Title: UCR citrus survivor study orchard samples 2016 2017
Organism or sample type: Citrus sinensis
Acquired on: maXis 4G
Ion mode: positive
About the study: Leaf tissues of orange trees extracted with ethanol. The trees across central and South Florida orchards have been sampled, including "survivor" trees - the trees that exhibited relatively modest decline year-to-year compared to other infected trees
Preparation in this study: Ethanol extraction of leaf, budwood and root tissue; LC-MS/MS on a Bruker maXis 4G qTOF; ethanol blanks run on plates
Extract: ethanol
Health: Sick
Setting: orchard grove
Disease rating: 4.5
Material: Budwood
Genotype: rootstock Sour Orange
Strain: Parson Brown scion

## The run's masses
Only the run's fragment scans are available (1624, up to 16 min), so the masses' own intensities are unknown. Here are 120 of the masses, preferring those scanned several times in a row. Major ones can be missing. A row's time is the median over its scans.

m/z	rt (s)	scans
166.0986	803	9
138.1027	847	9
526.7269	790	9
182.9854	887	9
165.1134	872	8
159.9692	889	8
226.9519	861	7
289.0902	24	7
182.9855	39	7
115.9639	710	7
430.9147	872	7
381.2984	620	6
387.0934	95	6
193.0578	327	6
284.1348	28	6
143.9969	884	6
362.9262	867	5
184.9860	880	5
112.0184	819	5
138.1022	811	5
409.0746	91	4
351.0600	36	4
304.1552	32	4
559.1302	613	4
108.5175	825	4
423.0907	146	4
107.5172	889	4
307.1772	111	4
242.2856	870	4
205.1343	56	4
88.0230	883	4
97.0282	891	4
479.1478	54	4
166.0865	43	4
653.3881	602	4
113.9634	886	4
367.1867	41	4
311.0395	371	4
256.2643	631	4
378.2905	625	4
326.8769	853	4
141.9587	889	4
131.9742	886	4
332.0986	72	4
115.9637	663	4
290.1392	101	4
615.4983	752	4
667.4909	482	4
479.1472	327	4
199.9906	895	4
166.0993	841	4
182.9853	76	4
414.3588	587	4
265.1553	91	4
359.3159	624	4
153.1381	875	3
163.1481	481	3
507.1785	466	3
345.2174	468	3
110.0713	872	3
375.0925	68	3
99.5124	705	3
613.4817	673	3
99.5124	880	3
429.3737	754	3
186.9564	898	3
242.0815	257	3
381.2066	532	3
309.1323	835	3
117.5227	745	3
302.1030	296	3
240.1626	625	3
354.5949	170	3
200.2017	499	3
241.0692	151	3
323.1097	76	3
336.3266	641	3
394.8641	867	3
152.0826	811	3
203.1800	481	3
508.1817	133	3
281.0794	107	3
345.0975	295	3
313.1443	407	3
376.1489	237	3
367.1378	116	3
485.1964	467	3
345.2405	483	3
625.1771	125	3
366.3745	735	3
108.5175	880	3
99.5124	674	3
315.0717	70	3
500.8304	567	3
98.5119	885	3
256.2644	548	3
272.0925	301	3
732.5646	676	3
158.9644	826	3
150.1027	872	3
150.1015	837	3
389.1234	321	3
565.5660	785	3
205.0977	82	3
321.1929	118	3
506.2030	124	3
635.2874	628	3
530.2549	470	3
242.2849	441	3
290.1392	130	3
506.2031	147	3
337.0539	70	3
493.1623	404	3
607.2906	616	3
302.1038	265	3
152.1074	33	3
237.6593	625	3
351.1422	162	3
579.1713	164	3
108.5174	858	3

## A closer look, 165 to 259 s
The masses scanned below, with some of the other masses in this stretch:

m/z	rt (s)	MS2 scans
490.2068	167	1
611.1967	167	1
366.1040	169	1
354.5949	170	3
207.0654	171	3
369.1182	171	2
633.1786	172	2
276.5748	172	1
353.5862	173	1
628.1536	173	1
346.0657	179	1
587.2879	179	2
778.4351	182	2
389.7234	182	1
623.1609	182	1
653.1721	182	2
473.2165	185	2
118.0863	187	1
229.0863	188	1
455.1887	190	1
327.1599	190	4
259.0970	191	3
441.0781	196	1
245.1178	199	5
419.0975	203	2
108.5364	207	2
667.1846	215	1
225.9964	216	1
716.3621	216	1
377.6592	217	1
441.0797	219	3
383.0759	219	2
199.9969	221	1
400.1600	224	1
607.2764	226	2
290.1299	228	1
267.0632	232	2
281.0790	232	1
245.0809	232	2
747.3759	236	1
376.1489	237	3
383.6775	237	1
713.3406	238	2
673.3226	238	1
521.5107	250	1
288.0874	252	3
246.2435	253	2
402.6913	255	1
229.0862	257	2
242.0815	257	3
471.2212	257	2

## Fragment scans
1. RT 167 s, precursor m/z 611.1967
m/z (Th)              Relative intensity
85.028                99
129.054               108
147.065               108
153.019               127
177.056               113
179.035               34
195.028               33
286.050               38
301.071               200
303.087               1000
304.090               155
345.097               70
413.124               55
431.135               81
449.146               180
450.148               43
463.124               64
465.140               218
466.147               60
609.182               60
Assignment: Formula C28H34O15, ion [M+H]+. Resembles Hesperidin (COc1ccc(C2CC(=O)c3c(O)cc(OC4OC(COC5OC(C)C(O)C(O)C5O)C(O)C(O)C4O)cc3O2)cc1O) but not peak for peak; possibly an isomer. The spectrum does not separate it from 7-[(2-O-alpha-L-Rhamnopyranosyl-beta-D-glucopyranosyl)oxy]-4',5-dihydroxy-3'-methoxyflavanone (COc1cc(C2CC(=O)c3c(O)cc(OC4OC(CO)C(O)C(O)C4OC4OC(C)C(O)C(O)C4O)cc3O2)ccc1O).
Assigned peaks: 85.028 C4H5O2+ | 129.054 C6H9O3+ | 147.065 C6H11O4+ | 153.019 C7H5O4+ | 195.028 C9H7O5+ | 303.087 C16H15O6+ | 345.097 C18H17O7+ | 413.124 C22H21O8+ | 431.135 C22H23O9+ | 449.146 C22H25O10+ | 465.140 C22H25O11+

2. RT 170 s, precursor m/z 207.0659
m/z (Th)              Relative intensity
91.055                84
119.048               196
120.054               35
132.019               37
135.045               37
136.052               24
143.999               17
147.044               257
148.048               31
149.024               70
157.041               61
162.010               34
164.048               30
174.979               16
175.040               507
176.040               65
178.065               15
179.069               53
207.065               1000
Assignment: Ion formula C11H11O4+; adduct and structure open. Estimated probability 1.00.
Assigned peaks: 91.055 C7H7+ | 119.048 C8H7O+ (C3H4O3 lost) | 135.045 C8H7O2+ (C3H4O2 lost) | 147.044 C9H7O2+ (C2H4O2 lost) | 149.024 C8H5O3+ (C3H6O lost) | 175.040 C10H7O3+ (CH4O lost) | 179.069 C10H11O3+ (CO lost) | 207.065 C11H11O4+ precursor

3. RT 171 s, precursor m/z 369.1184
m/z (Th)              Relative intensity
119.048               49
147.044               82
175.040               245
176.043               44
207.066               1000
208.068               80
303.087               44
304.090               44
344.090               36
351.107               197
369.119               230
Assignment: Ion formula C17H21O9+; adduct and structure open. Estimated probability 1.00.
Assigned peaks: 119.048 C8H7O+ | 147.044 C9H7O2+ | 175.040 C10H7O3+ | 207.066 C11H11O4+ | 303.087 C16H15O6+ | 351.107 C17H19O8+ (H2O lost) | 369.119 C17H21O9+ precursor

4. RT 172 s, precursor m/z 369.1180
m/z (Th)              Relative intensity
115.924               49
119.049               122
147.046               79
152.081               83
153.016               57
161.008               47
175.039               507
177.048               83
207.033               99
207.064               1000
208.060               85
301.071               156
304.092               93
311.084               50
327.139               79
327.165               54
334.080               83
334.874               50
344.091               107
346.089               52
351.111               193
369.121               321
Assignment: Likely formula C17H20O9 ([M+H]+, ion C17H21O9+). Estimated probability 0.84.
Assigned peaks: 119.049 C8H7O+ | 161.008 C5H5O6+ | 175.039 C10H7O3+ | 207.064 C11H11O4+ | 301.071 C16H13O6+ | 369.121 C17H21O9+ precursor

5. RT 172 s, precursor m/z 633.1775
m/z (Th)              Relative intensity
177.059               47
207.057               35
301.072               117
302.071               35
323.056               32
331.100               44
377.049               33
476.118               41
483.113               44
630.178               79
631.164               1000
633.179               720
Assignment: Appears at about the same time as scan 1, and the two masses fit one molecule, C28H34O15, as [M+H]+ there and [M+Na]+ here. That would make the ion C28H34NaO15+.

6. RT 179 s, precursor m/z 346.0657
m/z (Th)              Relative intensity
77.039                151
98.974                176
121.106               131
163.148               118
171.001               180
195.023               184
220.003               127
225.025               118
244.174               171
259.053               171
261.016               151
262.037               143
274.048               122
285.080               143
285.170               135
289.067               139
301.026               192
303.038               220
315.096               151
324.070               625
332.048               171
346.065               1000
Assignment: Fragments with one fitting formula: 77.039 C6H5+.

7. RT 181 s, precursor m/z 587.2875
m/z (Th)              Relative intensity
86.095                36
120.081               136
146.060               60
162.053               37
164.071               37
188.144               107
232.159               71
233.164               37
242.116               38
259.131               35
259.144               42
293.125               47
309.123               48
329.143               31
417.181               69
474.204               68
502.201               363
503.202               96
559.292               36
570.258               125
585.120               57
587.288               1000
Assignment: Likely formula C33H38N4O6 ([M+H]+, ion C33H39N4O6+). Estimated probability 0.83. Class: Carboxylic acids and derivatives.
Assigned peaks: 86.095 C5H12N+ | 120.081 C8H10N+ | 146.060 C9H8NO+ | 164.071 C9H10NO2+ | 188.144 C13H18N+ | 233.164 C14H21N2O+ | 259.131 C16H19O3+ | 259.144 C15H19N2O2+ | 293.125 C13H17N4O4+ | 309.123 C18H17N2O3+ | 329.143 C13H21N4O6+ | 559.292 C32H39N4O5+ (CO lost) | 570.258 C33H36N3O6+ (NH3 lost) | 587.288 C33H39N4O6+ precursor

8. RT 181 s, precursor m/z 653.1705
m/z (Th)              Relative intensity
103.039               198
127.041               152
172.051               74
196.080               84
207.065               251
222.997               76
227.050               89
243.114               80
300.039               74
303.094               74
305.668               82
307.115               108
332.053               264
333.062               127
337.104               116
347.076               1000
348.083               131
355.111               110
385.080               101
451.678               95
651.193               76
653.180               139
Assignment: [M+H]+ of C29H32O17; a weak lead is COc1cc(-c2oc3c(OC)c(O)cc(O)c3c(=O)c2OC2OC(COC(=O)CC(C)(O)CC(=O)O)C(O)C(O)C2O)ccc1O or something close to it. Estimated probability 0.51.
Assigned peaks: 103.039 C4H7O3+ | 207.065 C11H11O4+ | 303.094 C9H19O11+ | 307.115 C16H19O6+ | 333.062 C16H13O8+ | 347.076 C17H15O8+ | 355.111 C27H15O+

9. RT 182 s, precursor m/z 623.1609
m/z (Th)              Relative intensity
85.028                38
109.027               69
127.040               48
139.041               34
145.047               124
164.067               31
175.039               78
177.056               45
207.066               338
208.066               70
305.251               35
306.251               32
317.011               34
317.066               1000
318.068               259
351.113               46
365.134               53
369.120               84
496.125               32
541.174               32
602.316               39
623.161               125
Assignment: [M+H]+ of C28H30O16; a weak lead is COc1cc(-c2oc3cc(O)cc(O)c3c(=O)c2OC2OC(COC(=O)CC(C)(O)CC(=O)O)C(O)C(O)C2O)ccc1O or something close to it. Estimated probability 0.52.
Assigned peaks: 127.040 C6H7O3+ | 175.039 C10H7O3+ | 177.056 C10H9O3+ | 207.066 C11H11O4+ | 317.066 C16H13O7+ | 369.120 C17H21O9+ | 623.161 C28H31O16+ precursor
Chance of each structure for C28H30O16 [M+H]+: 0.23 COc1cc(-c2oc3cc(O)cc(O)c3c(=O)c2OC2OC(COC(=O)CC(C)(O)CC(=O)O)C(O)C(O)C2O)ccc1O | 0.77 something else

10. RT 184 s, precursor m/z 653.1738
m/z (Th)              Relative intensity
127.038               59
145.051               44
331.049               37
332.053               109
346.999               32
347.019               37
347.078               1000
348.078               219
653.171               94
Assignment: Ion formula C29H33O17+; adduct and structure open. Estimated probability 1.00.
Assigned peaks: 127.038 C6H7O3+ | 347.078 C17H15O8+ | 653.171 C29H33O17+ precursor

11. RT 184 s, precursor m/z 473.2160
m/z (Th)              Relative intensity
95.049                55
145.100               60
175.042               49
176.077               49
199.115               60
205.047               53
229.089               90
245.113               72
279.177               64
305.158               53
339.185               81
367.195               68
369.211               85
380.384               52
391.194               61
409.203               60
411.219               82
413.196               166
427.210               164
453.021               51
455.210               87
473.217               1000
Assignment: Tentative composition C26H33O8+.

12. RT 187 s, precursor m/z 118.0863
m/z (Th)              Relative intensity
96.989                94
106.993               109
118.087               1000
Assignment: Ion formula C5H12NO2+; adduct and structure open.

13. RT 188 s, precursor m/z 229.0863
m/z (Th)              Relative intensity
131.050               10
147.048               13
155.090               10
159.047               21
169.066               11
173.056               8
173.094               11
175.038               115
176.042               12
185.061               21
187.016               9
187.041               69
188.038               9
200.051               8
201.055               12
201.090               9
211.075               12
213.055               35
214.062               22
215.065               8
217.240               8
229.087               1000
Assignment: Likely formula C14H12O3 ([M+H]+, ion C14H13O3+). Estimated probability 0.80. Class: Coumarins and derivatives. This scan alone may not settle the call.
Assigned peaks: 131.050 C9H7O+ (C5H6O2 lost) | 175.038 C10H7O3+ (C4H6 lost) | 185.061 C12H9O2+ (C2H4O lost) | 201.055 C12H9O3+ (C2H4 lost) | 201.090 C13H13O2+ (CO lost) | 211.075 C14H11O2+ (H2O lost) | 213.055 C13H9O3+ (CH4 lost) | 229.087 C14H13O3+ precursor
Chance of each structure for C14H12O3 [M+H]+: 0.08 Seselin, CC1(C)C=Cc2c(ccc3ccc(=O)oc23)O1 | 0.07 angenomalin, C=C(C)C1Cc2c(ccc3ccc(=O)oc23)O1 | 0.85 something else

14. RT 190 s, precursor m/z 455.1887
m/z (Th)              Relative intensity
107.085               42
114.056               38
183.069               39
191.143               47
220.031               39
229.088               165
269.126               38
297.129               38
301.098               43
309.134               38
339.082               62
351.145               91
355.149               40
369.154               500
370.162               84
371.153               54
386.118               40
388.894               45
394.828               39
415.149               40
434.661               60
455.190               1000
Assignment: Likely formula C20H32O10 ([M+Na]+, ion C20H32NaO10+). This scan alone may not settle the call. Estimated probability 0.71.
Assigned peaks: 107.085 C8H11+ | 191.143 C13H19O+ | 297.129 C13H22NaO6+ | 309.134 C16H21O6+ | 351.145 C18H23O7+ | 455.190 C20H32NaO10+ precursor

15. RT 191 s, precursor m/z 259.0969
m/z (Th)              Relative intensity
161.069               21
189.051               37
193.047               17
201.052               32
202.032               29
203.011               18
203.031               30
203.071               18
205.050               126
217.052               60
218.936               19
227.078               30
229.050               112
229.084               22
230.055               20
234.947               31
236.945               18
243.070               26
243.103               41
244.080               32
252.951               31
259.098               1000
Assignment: Likely formula C15H14O4 ([M+H]+, ion C15H15O4+).

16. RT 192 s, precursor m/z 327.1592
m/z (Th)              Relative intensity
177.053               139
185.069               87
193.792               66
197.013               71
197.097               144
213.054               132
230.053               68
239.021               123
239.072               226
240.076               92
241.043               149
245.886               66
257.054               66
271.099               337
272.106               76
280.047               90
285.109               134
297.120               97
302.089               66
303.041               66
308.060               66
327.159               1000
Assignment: Tentative composition C20H23O4+.

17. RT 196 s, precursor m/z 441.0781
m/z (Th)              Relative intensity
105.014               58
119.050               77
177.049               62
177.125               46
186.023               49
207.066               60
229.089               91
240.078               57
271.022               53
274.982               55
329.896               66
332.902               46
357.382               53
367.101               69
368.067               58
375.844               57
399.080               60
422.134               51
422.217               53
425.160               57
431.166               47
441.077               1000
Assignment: Tentative composition C20H18NaO10+. This ion alone may not settle the call.

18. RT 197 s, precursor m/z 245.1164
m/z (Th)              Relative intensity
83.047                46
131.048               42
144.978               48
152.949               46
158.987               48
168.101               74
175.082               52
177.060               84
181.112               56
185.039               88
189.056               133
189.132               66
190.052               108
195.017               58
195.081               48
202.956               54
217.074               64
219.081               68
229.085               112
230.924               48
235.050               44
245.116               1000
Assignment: Tentative composition C15H17O3+.

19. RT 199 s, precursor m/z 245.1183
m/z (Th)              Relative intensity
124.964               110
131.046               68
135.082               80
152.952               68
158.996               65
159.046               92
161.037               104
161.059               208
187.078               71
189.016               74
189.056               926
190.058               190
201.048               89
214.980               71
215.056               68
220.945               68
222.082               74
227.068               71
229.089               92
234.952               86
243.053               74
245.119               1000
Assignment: Likely formula C15H16O3 ([M+H]+, ion C15H17O3+). Estimated probability 0.96.
Assigned peaks: 161.059 C10H9O2+ (C5H8O lost) | 189.056 C11H9O3+ (C4H8 lost) | 245.119 C15H17O3+ precursor
Chance of each structure for C15H16O3 [M+H]+: 0.34 Osthole, COc1ccc2ccc(=O)oc2c1CC=C(C)C | 0.07 7-methoxy-8-pent-2-enylchromen-2-one, CCC=CCc1c(OC)ccc2ccc(=O)oc12 | 0.04 7-methoxy-8-(3-methylbut-3-enyl)chromen-2-one, C=C(C)CCc1c(OC)ccc2ccc(=O)oc12 | 0.55 something else

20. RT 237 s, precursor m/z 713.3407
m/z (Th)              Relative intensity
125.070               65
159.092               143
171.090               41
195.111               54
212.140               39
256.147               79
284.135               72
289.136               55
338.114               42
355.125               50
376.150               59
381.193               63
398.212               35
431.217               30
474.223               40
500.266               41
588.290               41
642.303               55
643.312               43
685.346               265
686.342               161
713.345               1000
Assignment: Likely formula C37H44N8O7 ([M+H]+, ion C37H45N8O7+). Estimated probability 0.92.
Assigned peaks: 125.070 C6H9N2O+ | 159.092 C10H11N2+ | 171.090 C11H11N2+ | 212.140 C10H18N3O2+ | 284.135 C11H18N5O4+ | 289.136 C8H17N8O4+ | 642.303 C34H40N7O6+ (C3H5NO lost) | 685.346 C36H45N8O6+ (CO lost) | 713.345 C37H45N8O7+ precursor
Chance of each structure for C37H44N8O7 [M+H]+: 0.21 CC1NC(=O)CNC(=O)CNC(=O)C(Cc2ccccc2)NC(=O)C(Cc2c[nH]c3ccccc23)NC(=O)C2CCCN2C(=O)C2CCCN2C1=O (in silico) | 0.79 something else

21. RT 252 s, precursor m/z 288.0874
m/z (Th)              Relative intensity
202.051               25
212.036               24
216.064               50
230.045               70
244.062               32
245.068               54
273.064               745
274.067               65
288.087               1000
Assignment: Likely formula C15H13NO5 ([M+H]+, ion C15H14NO5+). Estimated probability 0.99.
Assigned peaks: 216.064 C12H10NO3+ (C3H4O2 lost) | 230.045 C12H8NO4+ (C3H6O lost) | 244.062 C13H10NO4+ (C2H4O lost) | 288.087 C15H14NO5+ precursor

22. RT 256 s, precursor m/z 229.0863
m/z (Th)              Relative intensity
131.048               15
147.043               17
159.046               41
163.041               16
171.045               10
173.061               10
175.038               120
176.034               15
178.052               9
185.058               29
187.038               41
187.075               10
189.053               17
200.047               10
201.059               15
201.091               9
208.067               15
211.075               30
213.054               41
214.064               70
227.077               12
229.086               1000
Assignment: Likely formula C14H12O3 ([M+H]+, ion C14H13O3+). Estimated probability 0.93.
Assigned peaks: 131.048 C9H7O+ (C5H6O2 lost) | 147.043 C9H7O2+ (C5H6O lost) | 171.045 C11H7O2+ (C3H6O lost) | 173.061 C11H9O2+ (C3H4O lost) | 175.038 C10H7O3+ (C4H6 lost) | 185.058 C12H9O2+ (C2H4O lost) | 187.038 C11H7O3+ (C3H6 lost) | 187.075 C12H11O2+ (C2H2O lost) | 189.053 C11H9O3+ (C3H4 lost) | 201.091 C13H13O2+ (CO lost) | 211.075 C14H11O2+ (H2O lost) | 213.054 C13H9O3+ (CH4 lost) | 229.086 C14H13O3+ precursor
Chance of each structure for C14H12O3 [M+H]+: 0.19 Seselin, CC1(C)C=Cc2c(ccc3ccc(=O)oc23)O1 | 0.11 Xanthyletin, CC1(C)C=Cc2cc3ccc(=O)oc3cc2O1 | 0.70 something else

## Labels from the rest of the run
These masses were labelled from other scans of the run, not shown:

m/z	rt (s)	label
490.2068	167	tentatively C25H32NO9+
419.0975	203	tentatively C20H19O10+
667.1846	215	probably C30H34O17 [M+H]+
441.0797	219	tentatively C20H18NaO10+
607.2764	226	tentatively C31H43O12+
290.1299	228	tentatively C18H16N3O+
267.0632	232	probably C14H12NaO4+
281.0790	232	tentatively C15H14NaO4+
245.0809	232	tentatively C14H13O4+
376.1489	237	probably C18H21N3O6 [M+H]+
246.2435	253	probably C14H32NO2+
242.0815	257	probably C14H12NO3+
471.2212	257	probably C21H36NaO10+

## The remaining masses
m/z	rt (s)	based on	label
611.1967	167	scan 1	tentatively Hesperidin or an isomer, C28H34O15 [M+H]+
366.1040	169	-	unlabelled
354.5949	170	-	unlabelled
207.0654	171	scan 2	C11H11O4+
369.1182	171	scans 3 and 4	probably C17H20O9 [M+H]+
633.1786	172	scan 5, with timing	probably [M+Na]+ of the molecule that gives 611.1967 (tentatively Hesperidin or an isomer)
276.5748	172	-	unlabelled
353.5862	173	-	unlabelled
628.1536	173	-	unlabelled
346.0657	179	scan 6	unlabelled
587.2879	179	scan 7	probably C33H38N4O6 [M+H]+
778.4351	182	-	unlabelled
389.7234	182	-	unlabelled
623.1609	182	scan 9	tentatively COc1cc(-c2oc3cc(O)cc(O)c3c(=O)c2OC2OC(COC(=O)CC(C)(O)CC(=O)O)C(O)C(O)C2O)ccc1O or an isomer, C28H30O16 [M+H]+
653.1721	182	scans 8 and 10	tentatively COc1cc(-c2oc3c(OC)c(O)cc(O)c3c(=O)c2OC2OC(COC(=O)CC(C)(O)CC(=O)O)C(O)C(O)C2O)ccc1O or an isomer, C29H32O17 [M+H]+
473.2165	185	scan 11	tentatively C26H33O8+
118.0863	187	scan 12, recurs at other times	probably C5H12NO2+ (perhaps background, or a peak's tail)
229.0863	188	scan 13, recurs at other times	probably C14H12O3 [M+H]+ (perhaps background, or a peak's tail)
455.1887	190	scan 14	probably C20H32O10 [M+Na]+
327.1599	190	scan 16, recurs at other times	tentatively C20H23O4+ (perhaps background, or a peak's tail)
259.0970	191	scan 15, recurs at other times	probably C15H14O4 [M+H]+ (perhaps background, or a peak's tail)
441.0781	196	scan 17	tentatively C20H18NaO10+
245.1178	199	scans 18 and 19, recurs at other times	probably C15H16O3 [M+H]+ (perhaps background, or a peak's tail)
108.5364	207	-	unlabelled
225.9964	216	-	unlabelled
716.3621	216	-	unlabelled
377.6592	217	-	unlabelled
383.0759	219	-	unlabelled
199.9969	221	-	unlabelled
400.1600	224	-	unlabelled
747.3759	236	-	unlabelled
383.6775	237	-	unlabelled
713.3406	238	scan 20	probably C37H44N8O7 [M+H]+
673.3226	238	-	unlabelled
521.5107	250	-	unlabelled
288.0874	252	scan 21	probably C15H13NO5 [M+H]+
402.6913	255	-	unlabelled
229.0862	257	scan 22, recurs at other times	probably C14H12O3 [M+H]+ (perhaps background, or a peak's tail)

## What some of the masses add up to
- At 167 s, 2 masses probably come from one molecule, tentatively Hesperidin or an isomer (C28H34O15): 611.1967 [M+H]+ and 633.1786 [M+Na]+.